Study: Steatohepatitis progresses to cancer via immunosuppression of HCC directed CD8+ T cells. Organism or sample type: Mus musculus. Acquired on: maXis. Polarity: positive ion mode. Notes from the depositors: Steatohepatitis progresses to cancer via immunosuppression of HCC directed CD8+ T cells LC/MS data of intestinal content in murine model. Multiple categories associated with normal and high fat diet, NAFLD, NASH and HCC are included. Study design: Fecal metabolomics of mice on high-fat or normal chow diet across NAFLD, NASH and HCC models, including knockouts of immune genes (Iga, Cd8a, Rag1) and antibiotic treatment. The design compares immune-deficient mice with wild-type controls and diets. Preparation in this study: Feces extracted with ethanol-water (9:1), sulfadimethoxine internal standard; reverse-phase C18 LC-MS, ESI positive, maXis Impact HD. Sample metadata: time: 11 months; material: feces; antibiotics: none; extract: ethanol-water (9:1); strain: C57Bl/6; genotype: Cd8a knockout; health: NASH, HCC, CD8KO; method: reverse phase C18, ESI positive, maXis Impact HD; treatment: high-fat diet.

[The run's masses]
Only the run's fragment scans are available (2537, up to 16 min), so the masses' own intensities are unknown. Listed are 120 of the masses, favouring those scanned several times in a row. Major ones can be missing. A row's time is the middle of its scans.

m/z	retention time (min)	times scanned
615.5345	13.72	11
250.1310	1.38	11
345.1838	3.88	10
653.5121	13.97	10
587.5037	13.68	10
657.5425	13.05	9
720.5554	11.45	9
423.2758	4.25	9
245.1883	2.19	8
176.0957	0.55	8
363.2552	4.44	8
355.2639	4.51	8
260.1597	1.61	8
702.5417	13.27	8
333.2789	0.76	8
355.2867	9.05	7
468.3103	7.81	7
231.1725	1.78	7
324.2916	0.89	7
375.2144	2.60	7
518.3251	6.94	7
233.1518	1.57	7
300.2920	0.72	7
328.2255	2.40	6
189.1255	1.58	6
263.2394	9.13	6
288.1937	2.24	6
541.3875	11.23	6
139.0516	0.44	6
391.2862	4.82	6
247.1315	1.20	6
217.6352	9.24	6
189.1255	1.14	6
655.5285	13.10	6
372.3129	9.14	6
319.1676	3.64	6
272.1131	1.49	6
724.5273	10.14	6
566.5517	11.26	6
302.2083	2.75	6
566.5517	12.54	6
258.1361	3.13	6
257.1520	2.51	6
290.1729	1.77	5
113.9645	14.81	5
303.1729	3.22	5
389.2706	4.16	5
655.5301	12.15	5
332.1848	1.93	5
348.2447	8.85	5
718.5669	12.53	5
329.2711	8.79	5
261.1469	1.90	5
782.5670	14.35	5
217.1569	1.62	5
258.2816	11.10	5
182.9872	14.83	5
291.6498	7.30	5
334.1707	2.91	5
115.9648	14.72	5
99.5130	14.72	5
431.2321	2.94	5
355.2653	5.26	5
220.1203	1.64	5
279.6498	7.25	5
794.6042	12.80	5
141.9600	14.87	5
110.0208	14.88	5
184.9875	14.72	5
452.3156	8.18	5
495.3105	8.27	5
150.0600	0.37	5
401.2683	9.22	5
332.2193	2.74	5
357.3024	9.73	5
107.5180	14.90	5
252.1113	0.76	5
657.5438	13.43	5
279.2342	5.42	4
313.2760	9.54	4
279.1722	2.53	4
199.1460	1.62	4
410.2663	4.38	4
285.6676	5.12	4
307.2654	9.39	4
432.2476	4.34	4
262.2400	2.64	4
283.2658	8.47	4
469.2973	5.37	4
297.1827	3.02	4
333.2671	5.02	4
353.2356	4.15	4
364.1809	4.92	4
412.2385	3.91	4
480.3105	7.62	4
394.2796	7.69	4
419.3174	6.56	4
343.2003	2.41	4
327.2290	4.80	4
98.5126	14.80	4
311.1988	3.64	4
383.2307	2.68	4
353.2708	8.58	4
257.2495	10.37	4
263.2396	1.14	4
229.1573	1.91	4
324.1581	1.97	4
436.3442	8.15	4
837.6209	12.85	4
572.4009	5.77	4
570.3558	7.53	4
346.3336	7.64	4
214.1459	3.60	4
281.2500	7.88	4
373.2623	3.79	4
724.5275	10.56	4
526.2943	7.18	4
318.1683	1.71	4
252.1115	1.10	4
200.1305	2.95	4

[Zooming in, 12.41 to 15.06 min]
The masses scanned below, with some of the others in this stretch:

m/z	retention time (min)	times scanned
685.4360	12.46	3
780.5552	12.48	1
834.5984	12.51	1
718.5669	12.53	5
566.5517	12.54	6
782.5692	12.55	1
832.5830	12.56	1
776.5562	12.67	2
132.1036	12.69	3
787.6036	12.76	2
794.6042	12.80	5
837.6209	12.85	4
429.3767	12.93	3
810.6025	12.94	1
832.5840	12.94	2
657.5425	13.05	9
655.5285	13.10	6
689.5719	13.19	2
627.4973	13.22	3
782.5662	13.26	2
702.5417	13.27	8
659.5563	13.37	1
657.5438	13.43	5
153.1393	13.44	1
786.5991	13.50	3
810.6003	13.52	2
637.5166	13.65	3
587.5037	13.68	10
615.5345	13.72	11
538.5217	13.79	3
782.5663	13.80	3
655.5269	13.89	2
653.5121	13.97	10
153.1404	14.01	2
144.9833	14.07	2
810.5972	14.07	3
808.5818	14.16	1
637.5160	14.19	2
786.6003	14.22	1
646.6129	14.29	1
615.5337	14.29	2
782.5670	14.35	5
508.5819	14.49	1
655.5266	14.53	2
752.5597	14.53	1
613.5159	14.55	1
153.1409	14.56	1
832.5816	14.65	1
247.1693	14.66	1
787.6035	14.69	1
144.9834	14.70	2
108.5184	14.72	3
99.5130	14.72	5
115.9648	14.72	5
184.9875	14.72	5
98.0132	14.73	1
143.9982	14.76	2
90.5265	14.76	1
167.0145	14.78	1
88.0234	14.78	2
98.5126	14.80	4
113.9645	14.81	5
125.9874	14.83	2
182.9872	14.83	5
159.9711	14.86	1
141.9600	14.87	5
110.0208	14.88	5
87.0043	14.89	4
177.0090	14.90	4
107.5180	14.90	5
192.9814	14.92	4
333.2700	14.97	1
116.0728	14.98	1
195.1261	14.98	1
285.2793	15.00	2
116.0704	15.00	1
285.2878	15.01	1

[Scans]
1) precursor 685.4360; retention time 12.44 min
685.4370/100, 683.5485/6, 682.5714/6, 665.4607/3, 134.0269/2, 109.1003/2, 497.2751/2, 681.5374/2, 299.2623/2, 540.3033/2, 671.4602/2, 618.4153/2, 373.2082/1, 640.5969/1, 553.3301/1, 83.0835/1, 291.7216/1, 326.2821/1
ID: Ion formula probably C42H63NaO4P+. This ion alone may not settle the call.

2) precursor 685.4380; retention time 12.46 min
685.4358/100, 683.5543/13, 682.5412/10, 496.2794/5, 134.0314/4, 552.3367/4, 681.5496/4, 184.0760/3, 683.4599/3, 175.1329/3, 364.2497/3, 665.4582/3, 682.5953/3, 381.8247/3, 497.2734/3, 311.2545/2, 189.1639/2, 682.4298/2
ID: Ion formula probably C42H63NaO4P+. This ion alone may not settle the call.

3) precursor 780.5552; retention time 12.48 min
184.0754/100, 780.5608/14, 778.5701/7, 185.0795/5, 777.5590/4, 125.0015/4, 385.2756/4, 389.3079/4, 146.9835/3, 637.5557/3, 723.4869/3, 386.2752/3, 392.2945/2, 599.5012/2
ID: Likely formula C44H78NO8P ([M+H]+, ion C44H79NO8P+). Likely class: Glycerophospholipids.
Annotated peaks:
- 125.0015: C2H6O4P+
- 780.5608: C44H79NO8P+ (precursor)

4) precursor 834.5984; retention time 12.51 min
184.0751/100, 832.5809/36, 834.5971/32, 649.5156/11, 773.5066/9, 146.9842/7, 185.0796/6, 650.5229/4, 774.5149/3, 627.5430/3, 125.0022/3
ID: [M+H]+ of PC 40:6, C48H84NO8P.
Annotated peaks:
- 146.9842: C4H4O4P+
- 649.5156: C36H74O7P+
- 834.5971: C48H85NO8P+ (precursor)

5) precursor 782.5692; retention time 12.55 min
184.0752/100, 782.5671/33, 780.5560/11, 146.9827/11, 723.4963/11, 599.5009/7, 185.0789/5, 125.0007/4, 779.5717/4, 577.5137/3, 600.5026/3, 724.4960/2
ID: Ion formula C42H82NNaO8P+; adduct and structure open.
Annotated peaks:
- 146.9827: C2H5NaO4P+
- 723.4963: C39H73NaO8P+
- 782.5671: C42H82NNaO8P+ (precursor)

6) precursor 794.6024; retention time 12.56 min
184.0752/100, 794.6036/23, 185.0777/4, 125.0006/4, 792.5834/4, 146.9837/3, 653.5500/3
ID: Likely formula C46H84NO7P ([M+H]+, ion C46H85NO7P+). Likely class: Glycerophospholipids.

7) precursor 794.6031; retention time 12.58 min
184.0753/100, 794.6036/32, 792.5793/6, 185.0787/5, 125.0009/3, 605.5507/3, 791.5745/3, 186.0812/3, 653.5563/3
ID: Ion formula probably C46H85NO7P+. Likely class: Glycerophospholipids.

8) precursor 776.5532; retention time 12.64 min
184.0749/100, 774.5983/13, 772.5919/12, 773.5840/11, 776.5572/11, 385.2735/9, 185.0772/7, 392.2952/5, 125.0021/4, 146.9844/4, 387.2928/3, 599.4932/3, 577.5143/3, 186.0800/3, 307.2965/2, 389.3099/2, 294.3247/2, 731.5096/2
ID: Likely formula C45H78NO7P ([M+H]+, ion C45H79NO7P+). Likely class: Glycerophospholipids.

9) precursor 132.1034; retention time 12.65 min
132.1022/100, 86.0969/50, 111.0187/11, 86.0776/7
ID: Ion formula probably C6H14NO2+.
Structure candidates for C6H13NO2 [M+H]+, most likely first:
- Isoleucine, CCC(C)C(N)C(=O)O: 0.27
- not listed: 0.73
Annotated peaks:
- 86.0969: C5H12N+
- 132.1022: C6H14NO2+ (precursor)

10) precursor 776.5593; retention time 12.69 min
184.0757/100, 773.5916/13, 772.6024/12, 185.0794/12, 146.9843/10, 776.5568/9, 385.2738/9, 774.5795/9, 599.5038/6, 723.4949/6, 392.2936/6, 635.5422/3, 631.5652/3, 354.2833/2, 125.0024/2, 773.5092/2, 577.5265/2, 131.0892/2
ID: Likely formula C45H78NO7P ([M+H]+, ion C45H79NO7P+). Likely class: Glycerophospholipids.
Annotated peaks:
- 146.9843: C4H4O4P+
- 599.5038: C39H67O4+
- 776.5568: C45H79NO7P+ (precursor)

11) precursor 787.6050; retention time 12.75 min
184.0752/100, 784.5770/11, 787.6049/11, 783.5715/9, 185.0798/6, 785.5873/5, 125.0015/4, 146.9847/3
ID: Ion formula C44H85NO8P+; adduct and structure open. The selected precursor is its M+1 isotope peak.

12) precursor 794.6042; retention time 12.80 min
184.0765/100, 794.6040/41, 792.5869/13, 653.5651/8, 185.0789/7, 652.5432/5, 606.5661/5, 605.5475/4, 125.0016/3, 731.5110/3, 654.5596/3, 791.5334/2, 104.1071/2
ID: Likely formula C46H84NO7P ([M+H]+, ion C46H85NO7P+). Likely class: Glycerophospholipids.
Annotated peaks:
- 184.0765: C12H10NO+
- 652.5432: C39H75NO4P+
- 653.5651: C40H78O4P+
- 794.6040: C46H85NO7P+ (precursor)

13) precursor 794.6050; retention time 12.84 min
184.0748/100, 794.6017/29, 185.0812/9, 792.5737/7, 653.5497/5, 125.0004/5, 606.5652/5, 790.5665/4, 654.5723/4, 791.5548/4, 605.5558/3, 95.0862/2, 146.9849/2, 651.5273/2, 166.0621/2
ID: Probably PC O-38:5, C46H84NO7P, as [M+H]+.
Annotated peaks:
- 125.0004: C2H6O4P+
- 185.0812: C9H13O4+
- 794.6017: C46H85NO7P+ (precursor)

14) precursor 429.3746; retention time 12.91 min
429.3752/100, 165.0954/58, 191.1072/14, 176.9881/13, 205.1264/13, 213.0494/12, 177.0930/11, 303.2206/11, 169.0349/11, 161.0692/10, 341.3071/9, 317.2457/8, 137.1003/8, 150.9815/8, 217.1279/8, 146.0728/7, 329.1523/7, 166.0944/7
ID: Ion formula C29H49O2+; adduct and structure open.

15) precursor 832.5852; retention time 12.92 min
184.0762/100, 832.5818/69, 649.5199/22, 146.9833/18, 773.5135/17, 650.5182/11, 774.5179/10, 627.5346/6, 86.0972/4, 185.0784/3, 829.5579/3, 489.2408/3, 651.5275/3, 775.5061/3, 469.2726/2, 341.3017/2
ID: Ion formula probably C46H84NNaO8P+. Likely class: Glycerophospholipids.
Annotated peaks:
- 146.9833: C2H5NaO4P+
- 184.0762: C12H10NO+
- 773.5135: C43H75NaO8P+
- 832.5818: C46H84NNaO8P+ (precursor)

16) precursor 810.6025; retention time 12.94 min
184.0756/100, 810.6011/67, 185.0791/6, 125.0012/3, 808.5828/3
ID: PC 38:4, C46H84NO8P, [M+H]+; phosphatidylcholine by its class-specific fragments.

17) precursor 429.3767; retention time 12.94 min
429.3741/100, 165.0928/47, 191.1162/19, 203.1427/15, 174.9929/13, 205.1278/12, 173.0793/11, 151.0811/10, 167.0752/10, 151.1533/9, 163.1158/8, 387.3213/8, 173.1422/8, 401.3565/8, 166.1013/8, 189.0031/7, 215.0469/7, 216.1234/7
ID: Ion formula C29H49O2+; adduct and structure open. A better scan would help confirm this.

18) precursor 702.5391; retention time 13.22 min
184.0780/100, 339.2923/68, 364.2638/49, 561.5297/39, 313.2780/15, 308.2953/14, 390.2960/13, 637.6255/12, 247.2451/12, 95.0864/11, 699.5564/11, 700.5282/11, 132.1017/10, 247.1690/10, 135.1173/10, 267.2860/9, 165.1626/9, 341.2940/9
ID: Ion formula C39H77NO7P+; adduct and structure open. Likely class: Glycerophospholipids. A better scan would help confirm this.
Annotated peaks:
- 95.0864: C7H11+
- 132.1017: C6H14NO2+
- 135.1173: C10H15+
- 184.0780: C12H10NO+
- 247.1690: C16H23O2+
- 247.2451: C18H31+
- 308.2953: C20H38NO+
- 339.2923: C21H39O3+
- 561.5297: C37H69O3+

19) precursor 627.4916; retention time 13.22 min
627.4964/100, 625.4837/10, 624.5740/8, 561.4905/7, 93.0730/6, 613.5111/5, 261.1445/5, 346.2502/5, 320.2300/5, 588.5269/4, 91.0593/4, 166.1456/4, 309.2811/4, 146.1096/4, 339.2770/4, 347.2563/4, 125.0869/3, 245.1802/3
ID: Ion formula probably C38H68NaO5+. A better scan would help confirm this.

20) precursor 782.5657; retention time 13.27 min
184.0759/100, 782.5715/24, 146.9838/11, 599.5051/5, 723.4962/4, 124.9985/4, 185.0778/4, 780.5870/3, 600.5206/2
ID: Ion formula C42H82NNaO8P+; adduct and structure open. Likely class: Glycerophospholipids.
Annotated peaks:
- 184.0759: C12H10NO+
- 723.4962: C39H73NaO8P+
- 782.5715: C42H82NNaO8P+ (precursor)

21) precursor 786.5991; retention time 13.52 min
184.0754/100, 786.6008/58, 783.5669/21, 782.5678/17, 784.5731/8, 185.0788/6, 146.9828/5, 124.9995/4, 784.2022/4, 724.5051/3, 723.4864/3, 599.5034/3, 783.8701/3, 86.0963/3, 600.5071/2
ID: Ion formula probably C44H85NO8P+. A better scan would help confirm this.
Annotated peaks:
- 124.9995: C2H6O4P+
- 786.6008: C44H85NO8P+ (precursor)

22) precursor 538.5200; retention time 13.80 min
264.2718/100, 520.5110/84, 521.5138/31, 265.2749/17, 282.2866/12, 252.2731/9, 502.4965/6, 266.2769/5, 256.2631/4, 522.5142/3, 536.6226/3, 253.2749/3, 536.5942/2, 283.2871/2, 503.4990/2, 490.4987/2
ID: Lipid Cer 18:1;O2/16:0 (C34H67NO3, [M+H]+), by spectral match. Double-bond positions are not determined. Belongs to ceramide.
Annotated peaks:
- 256.2631: C16H34NO+
- 264.2718: C18H34N+
- 490.4987: C33H64NO+
- 502.4965: C34H64NO+
- 520.5110: C34H66NO2+

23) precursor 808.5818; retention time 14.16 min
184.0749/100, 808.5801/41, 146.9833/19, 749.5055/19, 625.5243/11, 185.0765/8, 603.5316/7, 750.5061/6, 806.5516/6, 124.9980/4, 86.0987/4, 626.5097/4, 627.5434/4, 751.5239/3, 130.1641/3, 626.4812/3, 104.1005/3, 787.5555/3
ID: Formula only (level 4): C44H84NO8P, [M+Na]+.
Annotated peaks:
- 146.9833: C2H5NaO4P+
- 808.5801: C44H84NNaO8P+ (precursor)

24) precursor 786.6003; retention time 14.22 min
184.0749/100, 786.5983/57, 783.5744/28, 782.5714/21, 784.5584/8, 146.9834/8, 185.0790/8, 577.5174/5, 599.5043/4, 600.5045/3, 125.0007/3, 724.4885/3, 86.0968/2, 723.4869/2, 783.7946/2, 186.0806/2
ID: Comes out with scan 23, and the two masses fit one molecule, C44H84NO8P, as [M+Na]+ there and [M+H]+ here. The ion is then C44H85NO8P+.
Annotated peaks:
- 146.9834: C4H4O4P+
- 786.5983: C44H85NO8P+ (precursor)

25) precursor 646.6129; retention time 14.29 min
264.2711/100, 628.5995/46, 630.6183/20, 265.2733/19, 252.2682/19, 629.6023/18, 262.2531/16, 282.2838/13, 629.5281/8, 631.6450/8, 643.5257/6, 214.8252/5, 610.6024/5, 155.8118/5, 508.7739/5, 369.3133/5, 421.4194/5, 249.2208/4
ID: Level 3: Cer 18:1;O2/24:2 | C42H79NO3 | [M+H]+.
Annotated peaks:
- 249.2208: C17H29O+
- 252.2682: C17H34N+
- 262.2531: C18H32N+
- 264.2711: C18H34N+

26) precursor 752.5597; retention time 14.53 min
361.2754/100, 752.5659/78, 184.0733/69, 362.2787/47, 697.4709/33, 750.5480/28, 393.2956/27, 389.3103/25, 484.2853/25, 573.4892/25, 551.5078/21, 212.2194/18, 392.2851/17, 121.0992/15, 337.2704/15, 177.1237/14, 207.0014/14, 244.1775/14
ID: Ion formula probably C43H79NO7P+. Likely class: Glycerophospholipids.
Annotated peaks:
- 184.0733: C5H15NO4P+
- 361.2754: C23H37O3+
- 484.2853: C25H43NO6P+
- 551.5078: C35H67O4+
- 573.4892: C37H65O4+
- 752.5659: C43H79NO7P+ (precursor)

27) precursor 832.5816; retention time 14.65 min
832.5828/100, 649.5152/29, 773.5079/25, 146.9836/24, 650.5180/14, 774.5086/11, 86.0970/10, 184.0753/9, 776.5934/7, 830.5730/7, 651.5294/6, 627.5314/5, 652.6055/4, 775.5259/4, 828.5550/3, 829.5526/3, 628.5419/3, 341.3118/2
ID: Ion formula probably C46H84NNaO8P+. Likely class: Glycerophospholipids.
Annotated peaks:
- 86.0970: C5H12N+
- 773.5079: C43H75NaO8P+
- 775.5259: C43H77NaO8P+
- 832.5828: C46H84NNaO8P+ (precursor)

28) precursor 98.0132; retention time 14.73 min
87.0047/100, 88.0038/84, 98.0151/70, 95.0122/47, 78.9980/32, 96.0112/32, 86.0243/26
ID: Ion formula probably C2H3F2O2+. The selected precursor is its M+1 isotope peak.

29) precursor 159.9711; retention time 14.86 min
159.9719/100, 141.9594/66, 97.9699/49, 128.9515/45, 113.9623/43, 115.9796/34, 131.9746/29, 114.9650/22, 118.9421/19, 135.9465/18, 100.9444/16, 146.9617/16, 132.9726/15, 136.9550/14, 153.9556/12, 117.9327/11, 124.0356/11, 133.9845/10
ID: Likely inorganic or metal-containing ion.

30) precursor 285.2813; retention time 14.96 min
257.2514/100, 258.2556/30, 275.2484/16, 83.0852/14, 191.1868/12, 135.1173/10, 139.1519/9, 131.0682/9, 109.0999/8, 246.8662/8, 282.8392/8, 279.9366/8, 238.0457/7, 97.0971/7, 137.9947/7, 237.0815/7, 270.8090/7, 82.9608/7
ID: Ion formula probably C18H37O2+. Much of the strong signal is not assigned to this ion.

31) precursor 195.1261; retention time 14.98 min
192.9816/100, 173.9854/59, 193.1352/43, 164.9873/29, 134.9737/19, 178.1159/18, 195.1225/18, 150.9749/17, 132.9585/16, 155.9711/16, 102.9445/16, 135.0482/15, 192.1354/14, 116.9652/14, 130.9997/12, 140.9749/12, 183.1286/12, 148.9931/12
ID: No confident match or formula.

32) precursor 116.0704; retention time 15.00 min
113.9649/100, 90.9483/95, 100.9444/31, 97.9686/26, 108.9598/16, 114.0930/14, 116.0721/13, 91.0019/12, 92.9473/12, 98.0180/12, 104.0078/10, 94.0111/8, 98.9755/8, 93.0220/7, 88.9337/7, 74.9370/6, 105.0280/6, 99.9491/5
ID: Ion formula probably C5H10NO2+. Much of the strong signal is not assigned to this ion.

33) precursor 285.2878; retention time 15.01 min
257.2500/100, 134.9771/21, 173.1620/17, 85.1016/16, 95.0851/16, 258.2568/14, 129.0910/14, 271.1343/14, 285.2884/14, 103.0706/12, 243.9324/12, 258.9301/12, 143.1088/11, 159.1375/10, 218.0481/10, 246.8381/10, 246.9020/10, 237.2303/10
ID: Low-mass fragments fit 85.1016 C6H13+.

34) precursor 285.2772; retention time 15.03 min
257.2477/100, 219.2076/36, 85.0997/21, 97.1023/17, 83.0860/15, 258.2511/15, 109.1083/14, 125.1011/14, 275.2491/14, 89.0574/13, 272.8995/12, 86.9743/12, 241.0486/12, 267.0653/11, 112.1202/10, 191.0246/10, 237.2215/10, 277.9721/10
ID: [M+H]+ of C18H36O2; a weak lead is ethyl hexadecanoate, CCCCCCCCCCCCCCCC(=O)OCC or something close to it.

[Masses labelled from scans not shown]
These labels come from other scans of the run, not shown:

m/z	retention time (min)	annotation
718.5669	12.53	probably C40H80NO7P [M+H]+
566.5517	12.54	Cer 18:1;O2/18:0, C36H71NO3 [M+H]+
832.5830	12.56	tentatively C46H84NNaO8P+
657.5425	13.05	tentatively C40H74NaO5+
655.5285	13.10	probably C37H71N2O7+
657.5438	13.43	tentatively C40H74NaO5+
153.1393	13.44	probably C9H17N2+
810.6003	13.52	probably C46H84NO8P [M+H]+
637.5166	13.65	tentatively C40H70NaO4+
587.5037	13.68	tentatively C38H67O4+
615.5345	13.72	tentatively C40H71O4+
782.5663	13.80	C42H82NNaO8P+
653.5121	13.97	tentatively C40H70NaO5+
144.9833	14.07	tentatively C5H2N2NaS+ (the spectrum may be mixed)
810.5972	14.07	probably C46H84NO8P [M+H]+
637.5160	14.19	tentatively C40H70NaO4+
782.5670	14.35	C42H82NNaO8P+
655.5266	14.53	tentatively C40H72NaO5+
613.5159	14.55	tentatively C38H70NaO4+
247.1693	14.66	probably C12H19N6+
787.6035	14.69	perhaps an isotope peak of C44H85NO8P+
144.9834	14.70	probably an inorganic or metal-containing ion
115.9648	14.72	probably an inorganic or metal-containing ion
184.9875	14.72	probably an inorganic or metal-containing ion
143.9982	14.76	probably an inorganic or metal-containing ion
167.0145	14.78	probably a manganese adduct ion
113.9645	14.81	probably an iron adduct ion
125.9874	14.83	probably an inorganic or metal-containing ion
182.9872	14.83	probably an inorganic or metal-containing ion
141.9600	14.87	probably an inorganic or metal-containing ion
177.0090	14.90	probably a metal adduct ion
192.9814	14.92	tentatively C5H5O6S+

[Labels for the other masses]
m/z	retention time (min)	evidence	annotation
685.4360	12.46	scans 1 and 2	tentatively C42H63NaO4P+
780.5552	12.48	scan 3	probably C44H78NO8P [M+H]+
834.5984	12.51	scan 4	PC 40:6, C48H84NO8P [M+H]+
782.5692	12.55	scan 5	C42H82NNaO8P+
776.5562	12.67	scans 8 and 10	probably C45H78NO7P [M+H]+
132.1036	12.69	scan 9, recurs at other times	tentatively C6H14NO2+ (perhaps background, or a peak's tail)
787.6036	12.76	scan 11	perhaps an isotope peak of C44H85NO8P+
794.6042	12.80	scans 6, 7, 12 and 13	likely PC O-38:5, C46H84NO7P [M+H]+
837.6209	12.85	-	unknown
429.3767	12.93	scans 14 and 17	probably C29H49O2+
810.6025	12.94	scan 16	PC 38:4, C46H84NO8P [M+H]+
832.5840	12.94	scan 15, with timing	probably [M+Na]+ of the molecule that gives 810.6025 (PC 38:4)
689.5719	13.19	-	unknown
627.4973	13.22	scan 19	tentatively C38H68NaO5+
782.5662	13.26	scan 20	C42H82NNaO8P+
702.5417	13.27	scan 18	probably C39H77NO7P+
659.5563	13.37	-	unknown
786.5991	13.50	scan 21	tentatively C44H85NO8P+
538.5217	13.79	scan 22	putatively Cer 18:1;O2/16:0, C34H67NO3 [M+H]+
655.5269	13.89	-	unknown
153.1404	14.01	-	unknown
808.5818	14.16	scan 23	probably C44H84NO8P [M+Na]+
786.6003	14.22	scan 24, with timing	probably [M+H]+ of the molecule that gives 808.5818 (C44H84NO8P)
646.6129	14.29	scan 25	Cer 18:1;O2/24:2, C42H79NO3 [M+H]+
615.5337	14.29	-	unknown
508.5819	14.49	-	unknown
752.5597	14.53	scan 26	tentatively C43H79NO7P+
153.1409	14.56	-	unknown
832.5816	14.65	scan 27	tentatively C46H84NNaO8P+
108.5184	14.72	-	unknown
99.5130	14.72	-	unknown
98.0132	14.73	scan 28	perhaps an isotope peak of C2H3F2O2+
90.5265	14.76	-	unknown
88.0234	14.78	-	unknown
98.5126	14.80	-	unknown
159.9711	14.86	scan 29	probably an inorganic or metal-containing ion
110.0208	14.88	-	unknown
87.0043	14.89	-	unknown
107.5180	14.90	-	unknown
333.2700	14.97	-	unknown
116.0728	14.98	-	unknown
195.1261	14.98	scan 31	unknown
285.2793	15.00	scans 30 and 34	tentatively ethyl hexadecanoate or an isomer, C18H36O2 [M+H]+
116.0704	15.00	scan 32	tentatively C5H10NO2+ (the spectrum may be mixed)
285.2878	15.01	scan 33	unknown

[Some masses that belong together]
- At 12.94 min, 2 masses probably come from one molecule, PC 38:4 (C46H84NO8P): 810.6025 [M+H]+ and 832.5840 [M+Na]+.
- At 14.16 min, 2 masses probably come from one molecule, C44H84NO8P: 808.5818 [M+Na]+ and 786.6003 [M+H]+.